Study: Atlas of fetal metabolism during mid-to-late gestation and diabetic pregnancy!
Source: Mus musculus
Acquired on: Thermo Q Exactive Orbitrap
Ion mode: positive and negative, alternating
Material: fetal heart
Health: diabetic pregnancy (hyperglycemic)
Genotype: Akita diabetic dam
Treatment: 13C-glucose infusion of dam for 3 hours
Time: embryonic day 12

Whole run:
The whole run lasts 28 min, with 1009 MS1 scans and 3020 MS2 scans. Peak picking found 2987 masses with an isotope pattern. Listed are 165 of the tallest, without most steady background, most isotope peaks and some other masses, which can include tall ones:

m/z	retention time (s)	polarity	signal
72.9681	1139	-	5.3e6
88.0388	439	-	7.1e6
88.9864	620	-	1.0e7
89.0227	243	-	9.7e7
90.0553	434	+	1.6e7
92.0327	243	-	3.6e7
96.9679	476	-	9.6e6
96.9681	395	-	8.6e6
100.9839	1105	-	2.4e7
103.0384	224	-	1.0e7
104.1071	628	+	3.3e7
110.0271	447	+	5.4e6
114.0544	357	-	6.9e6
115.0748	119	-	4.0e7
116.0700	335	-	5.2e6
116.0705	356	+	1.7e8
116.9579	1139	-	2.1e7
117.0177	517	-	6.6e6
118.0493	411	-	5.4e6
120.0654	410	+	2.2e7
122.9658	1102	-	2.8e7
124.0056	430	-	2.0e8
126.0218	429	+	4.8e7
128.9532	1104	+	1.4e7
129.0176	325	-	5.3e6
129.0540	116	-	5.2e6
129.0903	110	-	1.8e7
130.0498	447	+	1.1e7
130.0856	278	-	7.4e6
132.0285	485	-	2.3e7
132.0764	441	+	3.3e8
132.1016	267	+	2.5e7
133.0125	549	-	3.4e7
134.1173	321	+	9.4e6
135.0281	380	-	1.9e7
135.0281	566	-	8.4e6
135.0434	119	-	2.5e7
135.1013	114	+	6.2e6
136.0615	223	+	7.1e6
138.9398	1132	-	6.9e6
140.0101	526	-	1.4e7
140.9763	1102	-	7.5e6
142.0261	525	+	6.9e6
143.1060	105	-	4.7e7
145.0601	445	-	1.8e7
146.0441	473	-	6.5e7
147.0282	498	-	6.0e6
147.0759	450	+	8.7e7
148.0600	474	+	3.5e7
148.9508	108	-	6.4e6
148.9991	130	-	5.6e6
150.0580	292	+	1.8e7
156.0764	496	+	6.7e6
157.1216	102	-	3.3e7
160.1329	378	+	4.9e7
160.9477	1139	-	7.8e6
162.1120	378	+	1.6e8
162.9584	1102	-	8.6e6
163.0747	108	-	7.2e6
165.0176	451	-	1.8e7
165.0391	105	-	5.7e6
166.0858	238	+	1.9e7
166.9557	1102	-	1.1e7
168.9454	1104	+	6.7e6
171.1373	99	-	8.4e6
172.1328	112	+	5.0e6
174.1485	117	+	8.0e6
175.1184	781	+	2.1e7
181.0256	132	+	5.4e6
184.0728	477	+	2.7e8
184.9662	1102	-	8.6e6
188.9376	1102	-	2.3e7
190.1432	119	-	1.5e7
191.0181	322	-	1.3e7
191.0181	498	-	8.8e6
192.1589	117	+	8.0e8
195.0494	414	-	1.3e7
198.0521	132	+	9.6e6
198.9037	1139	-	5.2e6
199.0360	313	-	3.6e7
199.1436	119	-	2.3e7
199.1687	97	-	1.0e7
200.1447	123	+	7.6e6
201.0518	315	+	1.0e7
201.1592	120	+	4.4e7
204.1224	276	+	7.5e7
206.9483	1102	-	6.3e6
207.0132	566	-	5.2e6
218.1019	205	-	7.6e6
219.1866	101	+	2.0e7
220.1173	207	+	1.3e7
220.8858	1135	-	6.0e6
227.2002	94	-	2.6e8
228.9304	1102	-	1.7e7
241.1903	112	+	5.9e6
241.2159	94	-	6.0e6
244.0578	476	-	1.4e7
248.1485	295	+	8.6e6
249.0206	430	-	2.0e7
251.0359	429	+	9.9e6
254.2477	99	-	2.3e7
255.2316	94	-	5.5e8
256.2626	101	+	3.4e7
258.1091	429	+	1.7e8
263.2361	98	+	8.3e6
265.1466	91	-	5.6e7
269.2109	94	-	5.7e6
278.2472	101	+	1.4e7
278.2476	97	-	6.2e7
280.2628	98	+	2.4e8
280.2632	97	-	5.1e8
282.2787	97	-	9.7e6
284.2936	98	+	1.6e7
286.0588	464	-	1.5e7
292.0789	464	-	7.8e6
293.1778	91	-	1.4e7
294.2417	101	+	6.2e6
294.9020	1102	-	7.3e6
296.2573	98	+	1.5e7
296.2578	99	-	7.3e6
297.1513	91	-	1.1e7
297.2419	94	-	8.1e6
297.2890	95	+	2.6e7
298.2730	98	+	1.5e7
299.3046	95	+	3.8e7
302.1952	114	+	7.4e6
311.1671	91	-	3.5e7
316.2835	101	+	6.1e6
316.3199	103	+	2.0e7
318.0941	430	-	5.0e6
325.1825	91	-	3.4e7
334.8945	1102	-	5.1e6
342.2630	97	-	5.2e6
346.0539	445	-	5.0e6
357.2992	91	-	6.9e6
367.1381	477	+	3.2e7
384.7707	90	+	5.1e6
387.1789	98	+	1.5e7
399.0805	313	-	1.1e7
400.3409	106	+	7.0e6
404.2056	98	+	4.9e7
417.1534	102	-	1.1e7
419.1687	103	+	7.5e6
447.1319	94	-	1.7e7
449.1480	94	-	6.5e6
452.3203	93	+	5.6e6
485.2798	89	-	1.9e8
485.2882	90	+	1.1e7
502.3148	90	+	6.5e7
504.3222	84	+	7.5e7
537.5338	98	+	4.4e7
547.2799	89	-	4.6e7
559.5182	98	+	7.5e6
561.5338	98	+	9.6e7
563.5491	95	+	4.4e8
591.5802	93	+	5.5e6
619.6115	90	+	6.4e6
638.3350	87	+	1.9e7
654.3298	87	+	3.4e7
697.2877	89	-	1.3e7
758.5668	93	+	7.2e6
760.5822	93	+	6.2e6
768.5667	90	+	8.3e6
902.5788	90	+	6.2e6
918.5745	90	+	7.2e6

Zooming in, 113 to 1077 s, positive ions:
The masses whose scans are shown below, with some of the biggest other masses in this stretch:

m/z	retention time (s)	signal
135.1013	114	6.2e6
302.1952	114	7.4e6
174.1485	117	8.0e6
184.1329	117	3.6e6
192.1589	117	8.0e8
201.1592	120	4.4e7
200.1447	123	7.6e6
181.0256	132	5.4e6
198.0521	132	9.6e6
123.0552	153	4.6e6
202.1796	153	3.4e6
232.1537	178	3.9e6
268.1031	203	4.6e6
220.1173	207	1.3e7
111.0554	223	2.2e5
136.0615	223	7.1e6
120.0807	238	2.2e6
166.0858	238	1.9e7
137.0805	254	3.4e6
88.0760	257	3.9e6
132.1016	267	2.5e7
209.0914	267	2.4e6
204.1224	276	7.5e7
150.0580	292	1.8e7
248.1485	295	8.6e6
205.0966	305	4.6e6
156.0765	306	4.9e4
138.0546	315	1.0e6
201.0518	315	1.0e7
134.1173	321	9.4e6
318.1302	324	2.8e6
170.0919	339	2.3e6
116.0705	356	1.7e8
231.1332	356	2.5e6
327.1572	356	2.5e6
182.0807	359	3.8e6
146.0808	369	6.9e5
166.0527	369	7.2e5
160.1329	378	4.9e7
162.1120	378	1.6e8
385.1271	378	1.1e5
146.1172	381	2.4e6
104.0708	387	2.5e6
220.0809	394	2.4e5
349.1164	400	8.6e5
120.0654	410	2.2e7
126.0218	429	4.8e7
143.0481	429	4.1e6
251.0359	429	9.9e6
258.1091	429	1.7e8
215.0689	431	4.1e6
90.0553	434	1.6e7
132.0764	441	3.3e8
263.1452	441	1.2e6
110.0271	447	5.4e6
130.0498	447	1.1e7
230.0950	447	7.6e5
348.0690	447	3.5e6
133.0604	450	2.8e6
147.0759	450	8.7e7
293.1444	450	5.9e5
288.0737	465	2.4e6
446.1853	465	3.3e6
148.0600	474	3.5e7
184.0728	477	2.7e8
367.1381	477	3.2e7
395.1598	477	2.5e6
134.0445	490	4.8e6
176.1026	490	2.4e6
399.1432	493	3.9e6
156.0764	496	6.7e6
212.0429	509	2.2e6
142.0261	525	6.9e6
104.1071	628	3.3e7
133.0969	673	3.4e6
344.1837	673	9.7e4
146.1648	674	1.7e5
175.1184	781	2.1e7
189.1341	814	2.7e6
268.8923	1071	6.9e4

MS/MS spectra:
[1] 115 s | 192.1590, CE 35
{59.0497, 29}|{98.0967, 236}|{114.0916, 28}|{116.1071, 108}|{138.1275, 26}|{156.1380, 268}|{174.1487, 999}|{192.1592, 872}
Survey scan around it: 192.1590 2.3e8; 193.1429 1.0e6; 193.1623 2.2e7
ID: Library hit: Triisopropanolamine; C9H21NO3; [M+H]+; CC(O)CN(CC(C)O)CC(C)O.
Assigned peaks: 192.1592: C9H22NO3+ (precursor); 174.1487: C9H20NO2+ loss of H2O; 156.1380: C9H18NO+ loss of 2 H2O; 138.1275: C9H16N+ loss of 3 H2O; 116.1071: C6H14NO+ loss of C3H8O2; 114.0916: C6H12NO+; 98.0967: C6H12N+; 59.0497: C3H7O+

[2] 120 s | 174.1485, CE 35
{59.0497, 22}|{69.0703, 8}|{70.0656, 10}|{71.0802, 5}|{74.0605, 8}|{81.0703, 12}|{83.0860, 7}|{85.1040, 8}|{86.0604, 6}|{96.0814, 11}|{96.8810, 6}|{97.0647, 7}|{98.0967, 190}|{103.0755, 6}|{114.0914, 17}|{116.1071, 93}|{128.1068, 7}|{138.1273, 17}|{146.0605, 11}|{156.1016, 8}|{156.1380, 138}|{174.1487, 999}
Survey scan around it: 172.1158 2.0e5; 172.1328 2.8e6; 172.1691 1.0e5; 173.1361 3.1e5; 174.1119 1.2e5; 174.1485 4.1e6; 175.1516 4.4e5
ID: Appears at about the same time as scan 1, and together they fit one molecule, C9H21NO3, as [M+H]+ there and [M+H-H2O]+ here. So this ion is probably C9H20NO2+.
Assigned peaks: 174.1487: C9H20NO2+ (precursor); 156.1380: C9H18NO+ loss of H2O; 138.1273: C9H16N+ loss of 2 H2O; 116.1071: C6H14NO+ loss of C3H6O; 114.0914: C6H12NO+ loss of C3H8O; 98.0967: C6H12N+ loss of C3H8O2; 96.0814: C6H10N+; 81.0703: C6H9+; 74.0605: C3H8NO+; 70.0656: C4H8N+; 69.0703: C5H9+; 59.0497: C3H7O+

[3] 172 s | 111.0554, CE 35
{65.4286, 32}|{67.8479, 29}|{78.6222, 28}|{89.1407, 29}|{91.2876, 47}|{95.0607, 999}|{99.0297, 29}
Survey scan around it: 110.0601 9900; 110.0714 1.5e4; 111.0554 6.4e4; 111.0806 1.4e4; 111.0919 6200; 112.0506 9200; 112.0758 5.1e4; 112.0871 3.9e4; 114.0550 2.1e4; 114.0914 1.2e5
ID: Best ion formula, uncertain: C5H7N2O+. Possibly formed in the source.

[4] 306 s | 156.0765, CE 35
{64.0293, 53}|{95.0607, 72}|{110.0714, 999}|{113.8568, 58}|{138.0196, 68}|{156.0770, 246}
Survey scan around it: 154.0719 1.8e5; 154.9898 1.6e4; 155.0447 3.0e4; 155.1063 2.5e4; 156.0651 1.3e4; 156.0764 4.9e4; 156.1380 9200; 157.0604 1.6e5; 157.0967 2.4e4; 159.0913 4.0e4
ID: Ion formula C6H10N3O2+; adduct and structure open. Possibly formed in the source. (p = 1.00).
Assigned peaks: 156.0770: C6H10N3O2+ (precursor); 110.0714: C5H8N3+ loss of CH2O2; 95.0607: C5H7N2+ loss of CH3NO2

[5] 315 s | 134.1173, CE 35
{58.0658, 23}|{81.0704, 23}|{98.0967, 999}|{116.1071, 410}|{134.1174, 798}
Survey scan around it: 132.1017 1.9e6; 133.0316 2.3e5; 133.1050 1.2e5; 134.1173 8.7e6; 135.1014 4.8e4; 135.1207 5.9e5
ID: C6H15NO2, seen as [M+H]+. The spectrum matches Diisopropanolamine, CC(O)CNCC(C)O (MSI level 2).
Assigned peaks: 134.1174: C6H16NO2+ (precursor); 116.1071: C6H14NO+ loss of H2O; 98.0967: C6H12N+ loss of 2 H2O; 81.0704: C6H9+ loss of 2 H2O + NH3; 58.0658: C3H8N+ loss of C3H8O2

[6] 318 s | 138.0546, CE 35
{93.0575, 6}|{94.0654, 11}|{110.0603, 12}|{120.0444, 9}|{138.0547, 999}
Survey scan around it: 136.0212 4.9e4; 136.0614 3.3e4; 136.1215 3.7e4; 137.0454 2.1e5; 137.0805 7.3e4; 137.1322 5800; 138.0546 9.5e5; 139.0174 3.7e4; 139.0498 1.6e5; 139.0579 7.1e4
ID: Ion formula C7H8NO2+; adduct and structure open. (p = 1.00).
Assigned peaks: 138.0547: C7H8NO2+ (precursor); 120.0444: C7H6NO+ loss of H2O; 110.0603: C6H8NO+ loss of CO; 94.0654: C6H8N+ loss of CO2; 93.0575: C6H7N+•

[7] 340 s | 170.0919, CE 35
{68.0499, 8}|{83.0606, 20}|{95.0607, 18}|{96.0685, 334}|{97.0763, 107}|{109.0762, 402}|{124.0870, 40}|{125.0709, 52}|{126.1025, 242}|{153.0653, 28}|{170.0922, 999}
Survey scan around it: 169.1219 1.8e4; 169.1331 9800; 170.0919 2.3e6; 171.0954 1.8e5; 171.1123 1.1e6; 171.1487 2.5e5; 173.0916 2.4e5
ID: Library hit: 3-methylhistidine; C7H11N3O2; [M+H]+; O=C(O)C(N)Cc1cncn1C. The spectrum does not separate it from 1-Methyl-L-histidine (Cn1cnc(CC(N)C(=O)O)c1).
Assigned peaks: 170.0922: C7H12N3O2+ (precursor); 153.0653: C7H9N2O2+ loss of NH3; 126.1025: C6H12N3+ loss of CO2; 125.0709: C6H9N2O+ loss of CH3NO; 124.0870: C6H10N3+ loss of CH2O2; 109.0762: C6H9N2+ loss of CH3NO2; 97.0763: C5H9N2+ loss of C2H3NO2; 95.0607: C5H7N2+ loss of C2H5NO2; 83.0606: C4H7N2+ loss of C3H5NO2; 68.0499: C4H6N+

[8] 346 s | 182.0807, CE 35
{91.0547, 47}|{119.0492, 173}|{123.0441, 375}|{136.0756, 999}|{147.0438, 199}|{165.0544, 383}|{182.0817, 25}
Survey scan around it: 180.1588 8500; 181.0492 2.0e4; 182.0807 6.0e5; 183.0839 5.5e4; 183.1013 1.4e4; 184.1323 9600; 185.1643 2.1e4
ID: C9H11NO3, seen as [M+H]+. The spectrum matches Tyrosine, NC(Cc1ccc(O)cc1)C(=O)O (MSI level 2).
Assigned peaks: 182.0817: C9H12NO3+ (precursor); 165.0544: C9H9O3+ loss of NH3; 147.0438: C9H7O2+ loss of H2O + NH3; 136.0756: C8H10NO+ loss of CH2O2; 123.0441: C7H7O2+ loss of C2H5NO; 119.0492: C8H7O+ loss of CH5NO2; 91.0547: C7H7+ loss of C2H5NO3

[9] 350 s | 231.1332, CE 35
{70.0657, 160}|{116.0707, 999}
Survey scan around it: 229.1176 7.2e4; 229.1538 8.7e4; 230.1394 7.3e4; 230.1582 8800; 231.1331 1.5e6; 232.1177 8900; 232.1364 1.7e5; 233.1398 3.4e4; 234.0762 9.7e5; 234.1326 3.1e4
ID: Ion formula C10H19N2O4+; adduct and structure open. (p = 1.00). Likely class: Carboxylic acids and derivatives.
Assigned peaks: 116.0707: C5H10NO2+; 70.0657: C4H8N+

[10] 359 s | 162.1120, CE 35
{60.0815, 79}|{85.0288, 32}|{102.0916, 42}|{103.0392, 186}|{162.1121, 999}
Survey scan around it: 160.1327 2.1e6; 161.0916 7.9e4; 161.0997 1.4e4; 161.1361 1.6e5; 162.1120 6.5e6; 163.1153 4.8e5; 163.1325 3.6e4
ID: Ion formula C7H16NO3+; adduct and structure open. (p = 1.00).
Assigned peaks: 162.1121: C7H16NO3+ (precursor); 103.0392: C4H7O3+ loss of C3H9N; 102.0916: C5H12NO+ loss of C2H4O2; 85.0288: C4H5O2+; 60.0815: C3H10N+

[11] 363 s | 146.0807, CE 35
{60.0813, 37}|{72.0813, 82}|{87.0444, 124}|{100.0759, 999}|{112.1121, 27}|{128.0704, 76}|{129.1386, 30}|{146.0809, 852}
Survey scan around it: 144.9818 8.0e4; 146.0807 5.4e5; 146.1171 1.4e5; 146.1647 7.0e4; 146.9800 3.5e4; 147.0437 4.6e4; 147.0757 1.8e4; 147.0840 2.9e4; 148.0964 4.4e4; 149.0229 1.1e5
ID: Likely formula C6H11NO3 ([M+H]+, ion C6H12NO3+). (p = 0.96).
Assigned peaks: 146.0809: C6H12NO3+ (precursor); 128.0704: C6H10NO2+ loss of H2O; 100.0759: C5H10NO+ loss of CH2O2; 87.0444: C4H7O2+ loss of C2H5NO; 72.0813: C4H10N+ loss of C2H2O3
Structure candidates for C6H11NO3 [M+H]+, most likely first: CN1CC(O)CC1C(=O)O, p=11%; O=C(O)C1CCC(O)CN1, p=3%; other, p=86%

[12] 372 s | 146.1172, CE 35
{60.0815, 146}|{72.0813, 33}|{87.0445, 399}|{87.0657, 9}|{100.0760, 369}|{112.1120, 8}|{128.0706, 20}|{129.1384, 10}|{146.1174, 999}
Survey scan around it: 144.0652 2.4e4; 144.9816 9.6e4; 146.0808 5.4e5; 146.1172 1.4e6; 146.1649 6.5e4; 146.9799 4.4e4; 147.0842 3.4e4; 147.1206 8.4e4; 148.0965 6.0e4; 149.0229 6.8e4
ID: Ion formula C7H16NO2+; adduct and structure open. (p = 1.00).
Assigned peaks: 146.1174: C7H16NO2+ (precursor); 100.0760: C5H10NO+ loss of C2H6O; 87.0445: C4H7O2+ loss of C3H9N; 72.0813: C4H10N+ loss of C3H6O2; 60.0815: C3H10N+ loss of C4H6O2

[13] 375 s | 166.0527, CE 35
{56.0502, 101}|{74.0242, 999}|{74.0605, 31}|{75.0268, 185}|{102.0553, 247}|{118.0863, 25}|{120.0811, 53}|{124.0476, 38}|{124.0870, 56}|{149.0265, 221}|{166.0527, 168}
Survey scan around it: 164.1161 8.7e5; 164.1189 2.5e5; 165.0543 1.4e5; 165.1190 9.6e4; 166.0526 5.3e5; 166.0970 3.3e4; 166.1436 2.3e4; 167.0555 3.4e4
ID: C5H11NO3S, seen as [M+H]+. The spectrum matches Methionine sulfoxide, CS(=O)CCC(N)C(=O)O (MSI level 2).
Assigned peaks: 166.0527: C5H12NO3S+ (precursor); 149.0265: C5H9O3S+ loss of NH3; 102.0553: C4H8NO2+ from *CCC(N)C(=O)O; 74.0605: C3H8NO+ loss of C2H4O2S; 74.0242: C2H4NO2+ loss of C3H8OS; 56.0502: C3H6N+

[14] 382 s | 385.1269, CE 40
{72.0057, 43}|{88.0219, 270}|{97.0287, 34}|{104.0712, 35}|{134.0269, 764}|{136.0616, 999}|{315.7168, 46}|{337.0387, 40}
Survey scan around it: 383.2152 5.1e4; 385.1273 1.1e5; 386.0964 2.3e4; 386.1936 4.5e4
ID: C14H20N6O5S, seen as [M+H]+; assigned to S-adenosylhomocysteine, Nc1ncnc2c1ncn2C1OC(CSCCC(N)C(=O)O)C(O)C1O. (p = 0.91).
Assigned peaks: 134.0269: C4H8NO2S+ from *SCCC(N)C(=O)O; 88.0219: C3H6NS+
Structure candidates for C14H20N6O5S [M+H]+, most likely first: S-adenosylhomocysteine, Nc1ncnc2c1ncn2C1OC(CSCCC(N)C(=O)O)C(O)C1O, p=91%; other, p=9%

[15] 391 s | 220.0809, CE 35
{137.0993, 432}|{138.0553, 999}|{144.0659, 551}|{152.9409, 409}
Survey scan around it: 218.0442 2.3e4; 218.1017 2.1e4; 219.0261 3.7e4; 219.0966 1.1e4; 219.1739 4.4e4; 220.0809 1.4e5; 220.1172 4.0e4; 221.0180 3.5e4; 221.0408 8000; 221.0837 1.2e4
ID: Ion formula C8H14NO6+; adduct and structure open. (p = 0.94).
Assigned peaks: 144.0659: C6H10NO3+ loss of C2H4O3; 138.0553: C7H8NO2+

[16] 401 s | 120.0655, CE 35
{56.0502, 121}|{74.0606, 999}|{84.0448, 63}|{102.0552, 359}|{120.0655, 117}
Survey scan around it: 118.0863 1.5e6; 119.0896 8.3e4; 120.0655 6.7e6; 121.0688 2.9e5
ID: Likely formula C4H9NO3 ([M+H]+, ion C4H10NO3+). (p = 1.00).
Assigned peaks: 120.0655: C4H10NO3+ (precursor); 102.0552: C4H8NO2+ loss of H2O; 84.0448: C4H6NO+ loss of 2 H2O; 74.0606: C3H8NO+ loss of CH2O2; 56.0502: C3H6N+ loss of CH2O2 + H2O
Structure candidates for C4H9NO3 [M+H]+, most likely first: threonine, CC(O)C(N)C(=O)O, p=16%; other, p=84%

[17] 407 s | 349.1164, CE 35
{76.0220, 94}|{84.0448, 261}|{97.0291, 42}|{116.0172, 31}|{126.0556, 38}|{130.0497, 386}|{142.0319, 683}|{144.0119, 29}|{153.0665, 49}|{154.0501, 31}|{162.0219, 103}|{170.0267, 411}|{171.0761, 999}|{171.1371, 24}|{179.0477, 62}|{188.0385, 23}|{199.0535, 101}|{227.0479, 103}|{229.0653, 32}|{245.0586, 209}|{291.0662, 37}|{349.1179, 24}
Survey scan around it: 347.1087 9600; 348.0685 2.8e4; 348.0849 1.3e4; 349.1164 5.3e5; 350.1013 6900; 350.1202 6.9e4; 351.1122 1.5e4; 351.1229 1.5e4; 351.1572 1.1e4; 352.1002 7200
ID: Likely formula C12H20N4O6S ([M+H]+, ion C12H21N4O6S+). (p = 0.96).
Assigned peaks: 349.1179: C12H21N4O6S+ (precursor); 245.0586: C9H13N2O4S+; 227.0479: C9H11N2O3S+; 199.0535: C8H11N2O2S+; 171.0761: C7H11N2O3+; 170.0267: C7H8NO2S+; 162.0219: C5H8NO3S+; 153.0665: C7H9N2O2+; 142.0319: C6H8NOS+; 130.0497: C5H8NO3+; 97.0291: C5H5O2+; 84.0448: C4H6NO+; 76.0220: C2H6NS+

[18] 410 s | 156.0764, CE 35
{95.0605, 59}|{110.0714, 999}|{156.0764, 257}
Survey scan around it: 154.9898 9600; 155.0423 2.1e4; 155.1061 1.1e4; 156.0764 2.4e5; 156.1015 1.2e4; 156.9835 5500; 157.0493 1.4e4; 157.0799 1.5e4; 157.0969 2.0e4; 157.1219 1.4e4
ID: C6H9N3O2, seen as [M+H]+; assigned to histidine, NC(Cc1c[nH]cn1)C(=O)O. (p = 0.91).
Assigned peaks: 156.0764: C6H10N3O2+ (precursor); 110.0714: C5H8N3+ histidine immonium; 95.0605: C5H7N2+ loss of CH3NO2
Structure candidates for C6H9N3O2 [M+H]+, most likely first: histidine, NC(Cc1c[nH]cn1)C(=O)O, p=91%; other, p=9%

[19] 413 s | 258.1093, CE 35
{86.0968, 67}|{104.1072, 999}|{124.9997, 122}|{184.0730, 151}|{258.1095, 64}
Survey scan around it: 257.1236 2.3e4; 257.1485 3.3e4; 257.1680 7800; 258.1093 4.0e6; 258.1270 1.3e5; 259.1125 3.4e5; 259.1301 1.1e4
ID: C8H20NO6P, seen as [M+H]+. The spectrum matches Glycero-3-phosphocholine, C[N+](C)(C)CCOP(=O)([O-])OCC(O)CO (MSI level 2).
Assigned peaks: 258.1095: C8H21NO6P+ (precursor); 184.0730: C5H15NO4P+ loss of C3H6O2; 124.9997: C2H6O4P+; 104.1072: C5H14NO+; 86.0968: C5H12N+

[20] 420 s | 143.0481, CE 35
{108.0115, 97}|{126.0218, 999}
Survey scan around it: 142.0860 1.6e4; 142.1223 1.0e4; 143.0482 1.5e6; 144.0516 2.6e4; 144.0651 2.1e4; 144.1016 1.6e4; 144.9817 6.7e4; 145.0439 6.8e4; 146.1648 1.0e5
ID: [M+NH4]+ of C2H7NO3S, probably Taurine, NCCS(=O)(=O)O. (p = 0.78).
Assigned peaks: 126.0218: C2H8NO3S+ loss of NH3; 108.0115: C2H6NO2S+ loss of H2O + NH3
Structure candidates for C2H7NO3S [M+NH4]+, most likely first: Taurine, NCCS(=O)(=O)O, p=78%; other, p=22%

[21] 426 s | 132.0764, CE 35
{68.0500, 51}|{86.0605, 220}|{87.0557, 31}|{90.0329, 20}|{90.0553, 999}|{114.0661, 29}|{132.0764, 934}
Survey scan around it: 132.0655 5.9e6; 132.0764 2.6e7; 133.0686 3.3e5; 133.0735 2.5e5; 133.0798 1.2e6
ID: Level 2: Creatine | C4H9N3O2 | [M+H]+ | CN(CC(=O)O)C(=N)N.
Assigned peaks: 132.0764: C4H10N3O2+ (precursor); 114.0661: C4H8N3O+ loss of H2O; 90.0553: C3H8NO2+ loss of CH2N2; 87.0557: C3H7N2O+ loss of CH3NO

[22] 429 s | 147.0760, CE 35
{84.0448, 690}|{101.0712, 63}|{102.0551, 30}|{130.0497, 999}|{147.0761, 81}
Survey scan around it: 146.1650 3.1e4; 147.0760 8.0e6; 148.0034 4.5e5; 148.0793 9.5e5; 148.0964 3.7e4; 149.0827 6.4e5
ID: Neutral formula C5H10N2O3 ([M+H]+); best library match Glutamine, SMILES NC(=O)CCC(N)C(=O)O.
Assigned peaks: 147.0761: C5H11N2O3+ (precursor); 130.0497: C5H8NO3+ loss of NH3; 102.0551: C4H8NO2+ loss of CH3NO; 101.0712: C4H9N2O+ loss of CH2O2; 84.0448: C4H6NO+ loss of CH5NO2

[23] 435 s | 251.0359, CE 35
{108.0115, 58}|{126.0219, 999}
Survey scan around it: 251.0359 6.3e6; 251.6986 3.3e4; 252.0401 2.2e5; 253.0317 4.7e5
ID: This mass peaks at the same time as that of scan 20, and the two masses fit one molecule, C2H7NO3S, as [M+NH4]+ there and [2M+H]+ here. That would make the ion C4H15N2O6S2+.
Assigned peaks: 126.0219: C2H8NO3S+; 108.0115: C2H6NO2S+

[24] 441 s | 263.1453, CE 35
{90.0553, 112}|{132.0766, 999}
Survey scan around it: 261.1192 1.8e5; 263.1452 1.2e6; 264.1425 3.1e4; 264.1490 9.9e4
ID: This mass peaks at the same time as that of scan 21, and the two masses fit one molecule, C4H9N3O2, as [M+H]+ there and [2M+H]+ here. So this ion is probably C8H19N6O4+.
Assigned peaks: 132.0766: C4H10N3O2+; 90.0553: C3H8NO2+

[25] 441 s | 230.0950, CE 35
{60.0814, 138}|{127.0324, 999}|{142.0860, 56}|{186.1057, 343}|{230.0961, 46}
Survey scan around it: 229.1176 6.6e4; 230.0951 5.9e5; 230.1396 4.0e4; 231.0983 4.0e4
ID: Putatively Ergothioneine (C9H15N3O2S, [M+H]+): C[N+](C)(C)C(Cc1c[nH]c(=S)[nH]1)C(=O)[O-].
Assigned peaks: 230.0961: C9H16N3O2S+ (precursor); 186.1057: C8H16N3S+ loss of CO2; 127.0324: C5H7N2S+; 60.0814: C3H10N+ protonated trimethylamine

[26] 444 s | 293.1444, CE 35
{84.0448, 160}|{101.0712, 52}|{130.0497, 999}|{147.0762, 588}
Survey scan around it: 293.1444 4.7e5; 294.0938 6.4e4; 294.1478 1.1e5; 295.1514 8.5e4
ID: This mass peaks at the same time as that of scan 22, and together they fit one molecule, C5H10N2O3, as [M+H]+ there and [2M+H]+ here. The ion is then C10H21N4O6+.
Assigned peaks: 147.0762: C5H11N2O3+; 130.0497: C5H8NO3+; 101.0712: C4H9N2O+; 84.0448: C4H6NO+

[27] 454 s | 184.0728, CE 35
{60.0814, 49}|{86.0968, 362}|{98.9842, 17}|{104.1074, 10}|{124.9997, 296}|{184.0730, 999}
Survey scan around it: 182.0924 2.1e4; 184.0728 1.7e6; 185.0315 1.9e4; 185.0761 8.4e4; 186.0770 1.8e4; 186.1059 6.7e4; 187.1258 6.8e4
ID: Ion formula C5H15NO4P+; adduct and structure open. (p = 1.00).
Assigned peaks: 184.0730: C5H15NO4P+ (precursor); 124.9997: C2H6O4P+ loss of C3H9N; 98.9842: H4O4P+ loss of C5H11N; 86.0968: C5H12N+ loss of H3PO4; 60.0814: C3H10N+

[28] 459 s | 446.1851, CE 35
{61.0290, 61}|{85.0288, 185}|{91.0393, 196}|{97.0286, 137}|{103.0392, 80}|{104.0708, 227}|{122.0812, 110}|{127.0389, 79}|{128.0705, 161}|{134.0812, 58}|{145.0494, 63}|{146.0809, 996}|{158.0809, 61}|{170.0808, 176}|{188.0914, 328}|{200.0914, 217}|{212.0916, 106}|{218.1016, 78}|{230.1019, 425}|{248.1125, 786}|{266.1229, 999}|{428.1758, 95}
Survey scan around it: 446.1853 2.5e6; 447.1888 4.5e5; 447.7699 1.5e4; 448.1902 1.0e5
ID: Ion formula C16H32NO13+; adduct and structure open. (p = 1.00). Likely class: Organooxygen compounds.
Assigned peaks: 428.1758: C16H30NO12+ loss of H2O; 266.1229: C10H20NO7+; 248.1125: C10H18NO6+; 230.1019: C10H16NO5+; 218.1016: C9H16NO5+; 212.0916: C10H14NO4+; 200.0914: C9H14NO4+; 188.0914: C8H14NO4+; 170.0808: C8H12NO3+; 158.0809: C7H12NO3+; 146.0809: C6H12NO3+; 145.0494: C6H9O4+; 134.0812: C5H12NO3+; 128.0705: C6H10NO2+; 127.0389: C6H7O3+; 122.0812: C4H12NO3+; 104.0708: C4H10NO2+; 103.0392: C4H7O3+; 97.0286: C5H5O2+; 91.0393: C3H7O3+; 85.0288: C4H5O2+; 61.0290: C2H5O2+

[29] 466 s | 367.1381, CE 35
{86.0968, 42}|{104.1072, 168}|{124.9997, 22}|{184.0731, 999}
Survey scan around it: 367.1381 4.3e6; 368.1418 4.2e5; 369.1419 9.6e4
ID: Ion formula C10H29N2O8P2+; adduct and structure open. This ion alone may not settle the call. (p = 0.98).
Assigned peaks: 184.0731: C5H15NO4P+; 104.1072: C5H14NO+; 86.0968: C5H12N+

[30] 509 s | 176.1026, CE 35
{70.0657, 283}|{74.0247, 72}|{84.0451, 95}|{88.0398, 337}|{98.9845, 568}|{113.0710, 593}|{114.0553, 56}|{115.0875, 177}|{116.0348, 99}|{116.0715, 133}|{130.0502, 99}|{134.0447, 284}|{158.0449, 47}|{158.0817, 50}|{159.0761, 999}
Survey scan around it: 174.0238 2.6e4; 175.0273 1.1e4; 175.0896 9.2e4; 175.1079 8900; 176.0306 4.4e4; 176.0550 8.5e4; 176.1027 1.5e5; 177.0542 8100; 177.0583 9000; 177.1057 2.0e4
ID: [M+H]+ of C6H13N3O3, probably Citrulline, NC(=O)NCCCC(N)C(=O)O. (p = 0.90) The spectrum may be mixed.
Assigned peaks: 159.0761: C6H11N2O3+ loss of NH3; 130.0502: C5H8NO3+ loss of CH6N2; 116.0715: C5H10NO2+ from *CCCC(N)C(=O)O; 116.0348: C4H6NO3+ loss of C2H8N2; 115.0875: C5H11N2O+ loss of CH3NO2; 114.0553: C5H8NO2+ loss of CH6N2O; 113.0710: C5H9N2O+ loss of CH5NO2; 88.0398: C3H6NO2+ loss of C3H8N2O; 84.0451: C4H6NO+ loss of C2H8N2O2; 74.0247: C2H4NO2+; 70.0657: C4H8N+
Structure candidates for C6H13N3O3 [M+H]+, most likely first: Citrulline, NC(=O)NCCCC(N)C(=O)O, p=90%; other, p=10%

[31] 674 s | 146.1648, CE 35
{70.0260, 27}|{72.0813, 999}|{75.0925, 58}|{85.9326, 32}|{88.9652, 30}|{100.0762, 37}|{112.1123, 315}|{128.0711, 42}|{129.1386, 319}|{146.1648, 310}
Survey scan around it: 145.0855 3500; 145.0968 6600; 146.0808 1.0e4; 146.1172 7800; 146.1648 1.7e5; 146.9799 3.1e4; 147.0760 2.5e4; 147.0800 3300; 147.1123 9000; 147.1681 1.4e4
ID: [M+H]+ of C7H19N3; probably spermidine, NCCCCNCCCN or a near isomer. (p = 0.90). Likely class: Organonitrogen compounds.
Assigned peaks: 146.1648: C7H20N3+ (precursor); 129.1386: C7H17N2+ loss of NH3; 75.0925: C3H11N2+ loss of C4H9N; 72.0813: C4H10N+ loss of C3H10N2
Structure candidates for C7H19N3 [M+H]+, most likely first: spermidine, NCCCCNCCCN, p=45%; other, p=55%

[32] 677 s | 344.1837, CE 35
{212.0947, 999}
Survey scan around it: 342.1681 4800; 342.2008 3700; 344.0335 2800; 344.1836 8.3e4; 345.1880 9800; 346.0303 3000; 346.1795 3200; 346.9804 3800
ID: No annotation.

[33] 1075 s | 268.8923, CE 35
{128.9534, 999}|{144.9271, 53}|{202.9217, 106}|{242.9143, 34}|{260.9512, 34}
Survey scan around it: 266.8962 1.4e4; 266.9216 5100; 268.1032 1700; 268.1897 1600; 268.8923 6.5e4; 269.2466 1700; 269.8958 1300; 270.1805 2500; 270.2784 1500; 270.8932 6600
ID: Likely inorganic or metal-containing ion. (p = 0.80)

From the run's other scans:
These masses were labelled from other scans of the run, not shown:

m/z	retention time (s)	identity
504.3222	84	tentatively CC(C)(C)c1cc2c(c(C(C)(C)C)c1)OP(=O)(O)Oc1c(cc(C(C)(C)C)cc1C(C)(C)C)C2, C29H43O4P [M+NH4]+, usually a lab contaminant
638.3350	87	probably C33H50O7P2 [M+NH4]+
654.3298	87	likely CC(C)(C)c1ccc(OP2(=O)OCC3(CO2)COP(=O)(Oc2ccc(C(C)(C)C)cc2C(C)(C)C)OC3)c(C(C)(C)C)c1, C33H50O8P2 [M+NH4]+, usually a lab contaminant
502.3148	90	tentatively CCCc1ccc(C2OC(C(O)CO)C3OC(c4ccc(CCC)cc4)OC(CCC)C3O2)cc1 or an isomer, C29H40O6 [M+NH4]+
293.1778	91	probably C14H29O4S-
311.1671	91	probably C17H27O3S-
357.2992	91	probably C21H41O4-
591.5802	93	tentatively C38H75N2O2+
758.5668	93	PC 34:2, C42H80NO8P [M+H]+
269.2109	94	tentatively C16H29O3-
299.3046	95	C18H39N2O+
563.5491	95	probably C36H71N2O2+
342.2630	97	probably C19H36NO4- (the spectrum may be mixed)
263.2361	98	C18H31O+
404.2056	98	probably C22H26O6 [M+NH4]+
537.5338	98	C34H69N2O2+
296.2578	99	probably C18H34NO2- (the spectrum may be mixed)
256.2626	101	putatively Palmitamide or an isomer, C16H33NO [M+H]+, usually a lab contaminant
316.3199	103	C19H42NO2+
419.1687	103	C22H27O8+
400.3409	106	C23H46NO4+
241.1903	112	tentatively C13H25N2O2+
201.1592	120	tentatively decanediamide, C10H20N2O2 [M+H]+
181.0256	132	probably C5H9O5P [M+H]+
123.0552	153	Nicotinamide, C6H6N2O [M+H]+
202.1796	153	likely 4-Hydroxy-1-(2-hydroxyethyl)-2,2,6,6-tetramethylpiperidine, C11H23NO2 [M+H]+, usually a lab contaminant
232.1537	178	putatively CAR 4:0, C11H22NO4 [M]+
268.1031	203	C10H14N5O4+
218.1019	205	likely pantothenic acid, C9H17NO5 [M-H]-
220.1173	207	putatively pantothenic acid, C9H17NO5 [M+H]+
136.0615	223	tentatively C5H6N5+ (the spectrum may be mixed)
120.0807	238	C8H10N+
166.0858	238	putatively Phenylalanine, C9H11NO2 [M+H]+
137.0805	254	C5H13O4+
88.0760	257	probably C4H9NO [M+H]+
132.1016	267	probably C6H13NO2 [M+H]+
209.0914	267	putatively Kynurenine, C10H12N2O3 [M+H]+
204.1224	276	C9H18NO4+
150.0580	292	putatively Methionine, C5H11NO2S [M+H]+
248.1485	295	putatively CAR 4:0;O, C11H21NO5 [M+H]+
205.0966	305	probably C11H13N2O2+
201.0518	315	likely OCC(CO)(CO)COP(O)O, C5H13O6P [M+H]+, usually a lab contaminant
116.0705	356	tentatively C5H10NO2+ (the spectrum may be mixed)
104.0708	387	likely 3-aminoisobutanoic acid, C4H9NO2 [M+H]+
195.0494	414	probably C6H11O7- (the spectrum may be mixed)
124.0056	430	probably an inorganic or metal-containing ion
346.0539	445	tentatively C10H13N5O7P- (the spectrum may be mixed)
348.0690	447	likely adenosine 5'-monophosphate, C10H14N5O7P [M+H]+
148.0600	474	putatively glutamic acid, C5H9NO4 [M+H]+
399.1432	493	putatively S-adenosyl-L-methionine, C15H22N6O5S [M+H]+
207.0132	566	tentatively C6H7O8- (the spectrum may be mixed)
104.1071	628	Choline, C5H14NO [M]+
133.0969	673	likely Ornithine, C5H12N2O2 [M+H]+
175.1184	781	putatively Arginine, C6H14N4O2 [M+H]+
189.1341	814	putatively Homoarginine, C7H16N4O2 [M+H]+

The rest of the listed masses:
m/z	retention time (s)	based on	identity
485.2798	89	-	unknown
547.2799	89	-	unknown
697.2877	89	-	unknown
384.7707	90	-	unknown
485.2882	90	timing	probably [M+H]+ of the molecule that gives 502.3148 (C29H40O6)
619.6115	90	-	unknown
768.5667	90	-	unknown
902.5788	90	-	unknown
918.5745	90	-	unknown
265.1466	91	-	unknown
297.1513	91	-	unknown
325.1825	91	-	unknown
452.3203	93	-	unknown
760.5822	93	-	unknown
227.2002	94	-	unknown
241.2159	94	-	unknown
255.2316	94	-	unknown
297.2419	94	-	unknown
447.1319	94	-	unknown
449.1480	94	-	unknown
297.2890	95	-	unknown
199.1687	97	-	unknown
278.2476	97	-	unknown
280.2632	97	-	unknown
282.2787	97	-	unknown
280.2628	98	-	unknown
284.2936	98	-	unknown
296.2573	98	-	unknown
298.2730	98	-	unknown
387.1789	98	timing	probably [M+H]+ of the molecule that gives 404.2056 (C22H26O6)
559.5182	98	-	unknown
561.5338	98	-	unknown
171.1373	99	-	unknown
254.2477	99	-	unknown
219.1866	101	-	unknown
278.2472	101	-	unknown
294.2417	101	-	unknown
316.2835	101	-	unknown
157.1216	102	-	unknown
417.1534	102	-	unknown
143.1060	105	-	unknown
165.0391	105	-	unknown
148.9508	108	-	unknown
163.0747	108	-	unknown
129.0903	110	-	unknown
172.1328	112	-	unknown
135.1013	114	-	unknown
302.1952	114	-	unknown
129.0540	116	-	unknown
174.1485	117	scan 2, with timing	probably [M+H-H2O]+ of the molecule that gives 192.1589 (putatively Triisopropanolamine), usually a lab contaminant
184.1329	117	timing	probably [M+H-NH3]+ of the molecule that gives 201.1592 (tentatively decanediamide)
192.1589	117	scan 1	putatively Triisopropanolamine, C9H21NO3 [M+H]+, usually a lab contaminant
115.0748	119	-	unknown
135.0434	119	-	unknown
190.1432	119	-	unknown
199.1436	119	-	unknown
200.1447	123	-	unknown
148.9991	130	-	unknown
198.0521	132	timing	probably [M+NH4]+ of the molecule that gives 181.0256 (C5H9O5P)
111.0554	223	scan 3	tentatively C5H7N2O+
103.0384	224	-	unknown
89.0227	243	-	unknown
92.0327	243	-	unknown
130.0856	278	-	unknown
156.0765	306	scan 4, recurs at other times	C6H10N3O2+ (perhaps background, or a peak's tail)
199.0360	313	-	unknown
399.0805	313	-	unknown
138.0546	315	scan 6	C7H8NO2+
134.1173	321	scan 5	putatively Diisopropanolamine, C6H15NO2 [M+H]+, usually a lab contaminant
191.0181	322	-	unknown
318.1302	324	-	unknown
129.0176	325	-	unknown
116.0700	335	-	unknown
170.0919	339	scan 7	putatively 3-methylhistidine or an isomer, C7H11N3O2 [M+H]+
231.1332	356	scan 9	C10H19N2O4+
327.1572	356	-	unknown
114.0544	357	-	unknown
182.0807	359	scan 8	putatively Tyrosine, C9H11NO3 [M+H]+
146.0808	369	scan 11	probably C6H11NO3 [M+H]+
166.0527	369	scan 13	putatively Methionine sulfoxide, C5H11NO3S [M+H]+
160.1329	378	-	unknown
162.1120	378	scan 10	C7H16NO3+
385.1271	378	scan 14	S-adenosylhomocysteine, C14H20N6O5S [M+H]+
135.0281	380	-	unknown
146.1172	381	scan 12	C7H16NO2+
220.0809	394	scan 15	C8H14NO6+
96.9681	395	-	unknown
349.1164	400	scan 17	probably C12H20N4O6S [M+H]+
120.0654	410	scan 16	probably C4H9NO3 [M+H]+
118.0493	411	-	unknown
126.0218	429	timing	probably [M+H]+ of the molecule that gives 143.0481 (likely Taurine)
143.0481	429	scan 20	likely Taurine, C2H7NO3S [M+NH4]+
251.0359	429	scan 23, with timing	probably [2M+H]+ of the molecule that gives 143.0481 (likely Taurine)
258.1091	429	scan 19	putatively Glycero-3-phosphocholine, C8H20NO6P [M+H]+
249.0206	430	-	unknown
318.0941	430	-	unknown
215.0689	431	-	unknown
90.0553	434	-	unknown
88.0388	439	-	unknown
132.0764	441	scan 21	putatively Creatine, C4H9N3O2 [M+H]+
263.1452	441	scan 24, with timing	probably [2M+H]+ of the molecule that gives 132.0764 (putatively Creatine)
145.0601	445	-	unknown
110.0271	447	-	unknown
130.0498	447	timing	probably [M+H-NH3]+ of the molecule that gives 147.0759 (putatively Glutamine)
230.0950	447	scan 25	putatively Ergothioneine, C9H15N3O2S [M+H]+
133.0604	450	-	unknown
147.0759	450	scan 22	putatively Glutamine, C5H10N2O3 [M+H]+
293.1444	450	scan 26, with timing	probably [2M+H]+ of the molecule that gives 147.0759 (putatively Glutamine)
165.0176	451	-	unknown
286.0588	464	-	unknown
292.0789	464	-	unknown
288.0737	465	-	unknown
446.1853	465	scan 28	C16H32NO13+
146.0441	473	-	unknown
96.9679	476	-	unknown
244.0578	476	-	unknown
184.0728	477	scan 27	C5H15NO4P+
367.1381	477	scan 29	probably C10H29N2O8P2+
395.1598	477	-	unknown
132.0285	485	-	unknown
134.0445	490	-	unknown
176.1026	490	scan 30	likely Citrulline, C6H13N3O3 [M+H]+ (the spectrum may be mixed)
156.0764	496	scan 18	histidine, C6H9N3O2 [M+H]+
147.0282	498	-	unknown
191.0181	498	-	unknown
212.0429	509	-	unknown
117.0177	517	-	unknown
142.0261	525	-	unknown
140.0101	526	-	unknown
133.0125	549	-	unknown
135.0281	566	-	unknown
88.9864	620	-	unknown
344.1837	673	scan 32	unknown
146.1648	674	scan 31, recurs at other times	likely spermidine or an isomer, C7H19N3 [M+H]+ (perhaps background, or a peak's tail)
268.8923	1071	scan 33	probably an inorganic or metal-containing ion
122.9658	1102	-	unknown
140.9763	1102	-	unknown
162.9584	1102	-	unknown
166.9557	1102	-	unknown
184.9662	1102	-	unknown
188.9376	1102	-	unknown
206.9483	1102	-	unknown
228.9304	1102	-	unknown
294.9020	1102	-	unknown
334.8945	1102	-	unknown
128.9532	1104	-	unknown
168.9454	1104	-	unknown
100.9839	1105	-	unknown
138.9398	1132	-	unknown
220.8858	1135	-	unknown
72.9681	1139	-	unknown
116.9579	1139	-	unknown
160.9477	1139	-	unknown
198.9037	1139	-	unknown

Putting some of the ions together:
- At 90 s, 2 masses probably come from one molecule, tentatively CCCc1ccc(C2OC(C(O)CO)C3OC(c4ccc(CCC)cc4)OC(CCC)C3O2)cc1 or an isomer (C29H40O6): 502.3148 [M+NH4]+ and 485.2882 [M+H]+.
- At 98 s, 2 masses probably come from one molecule, C22H26O6: 404.2056 [M+NH4]+ and 387.1789 [M+H]+.
- At 117 s, 2 masses probably come from one molecule, putatively Triisopropanolamine (C9H21NO3), usually a lab contaminant: 192.1589 [M+H]+ and 174.1485 [M+H-H2O]+.
- At 120 s, 2 masses probably come from one molecule, tentatively decanediamide (C10H20N2O2): 201.1592 [M+H]+ and 184.1329 [M+H-NH3]+.
- At 132 s, 2 masses probably come from one molecule, C5H9O5P: 181.0256 [M+H]+ and 198.0521 [M+NH4]+.
- At 429 s, 3 masses probably come from one molecule, likely Taurine (C2H7NO3S): 143.0481 [M+NH4]+, 126.0218 [M+H]+ and 251.0359 [2M+H]+.
- At 441 s, 2 masses probably come from one molecule, putatively Creatine (C4H9N3O2): 132.0764 [M+H]+ and 263.1452 [2M+H]+.
- At 450 s, 3 masses probably come from one molecule, putatively Glutamine (C5H10N2O3): 147.0759 [M+H]+, 293.1444 [2M+H]+ and 130.0498 [M+H-NH3]+.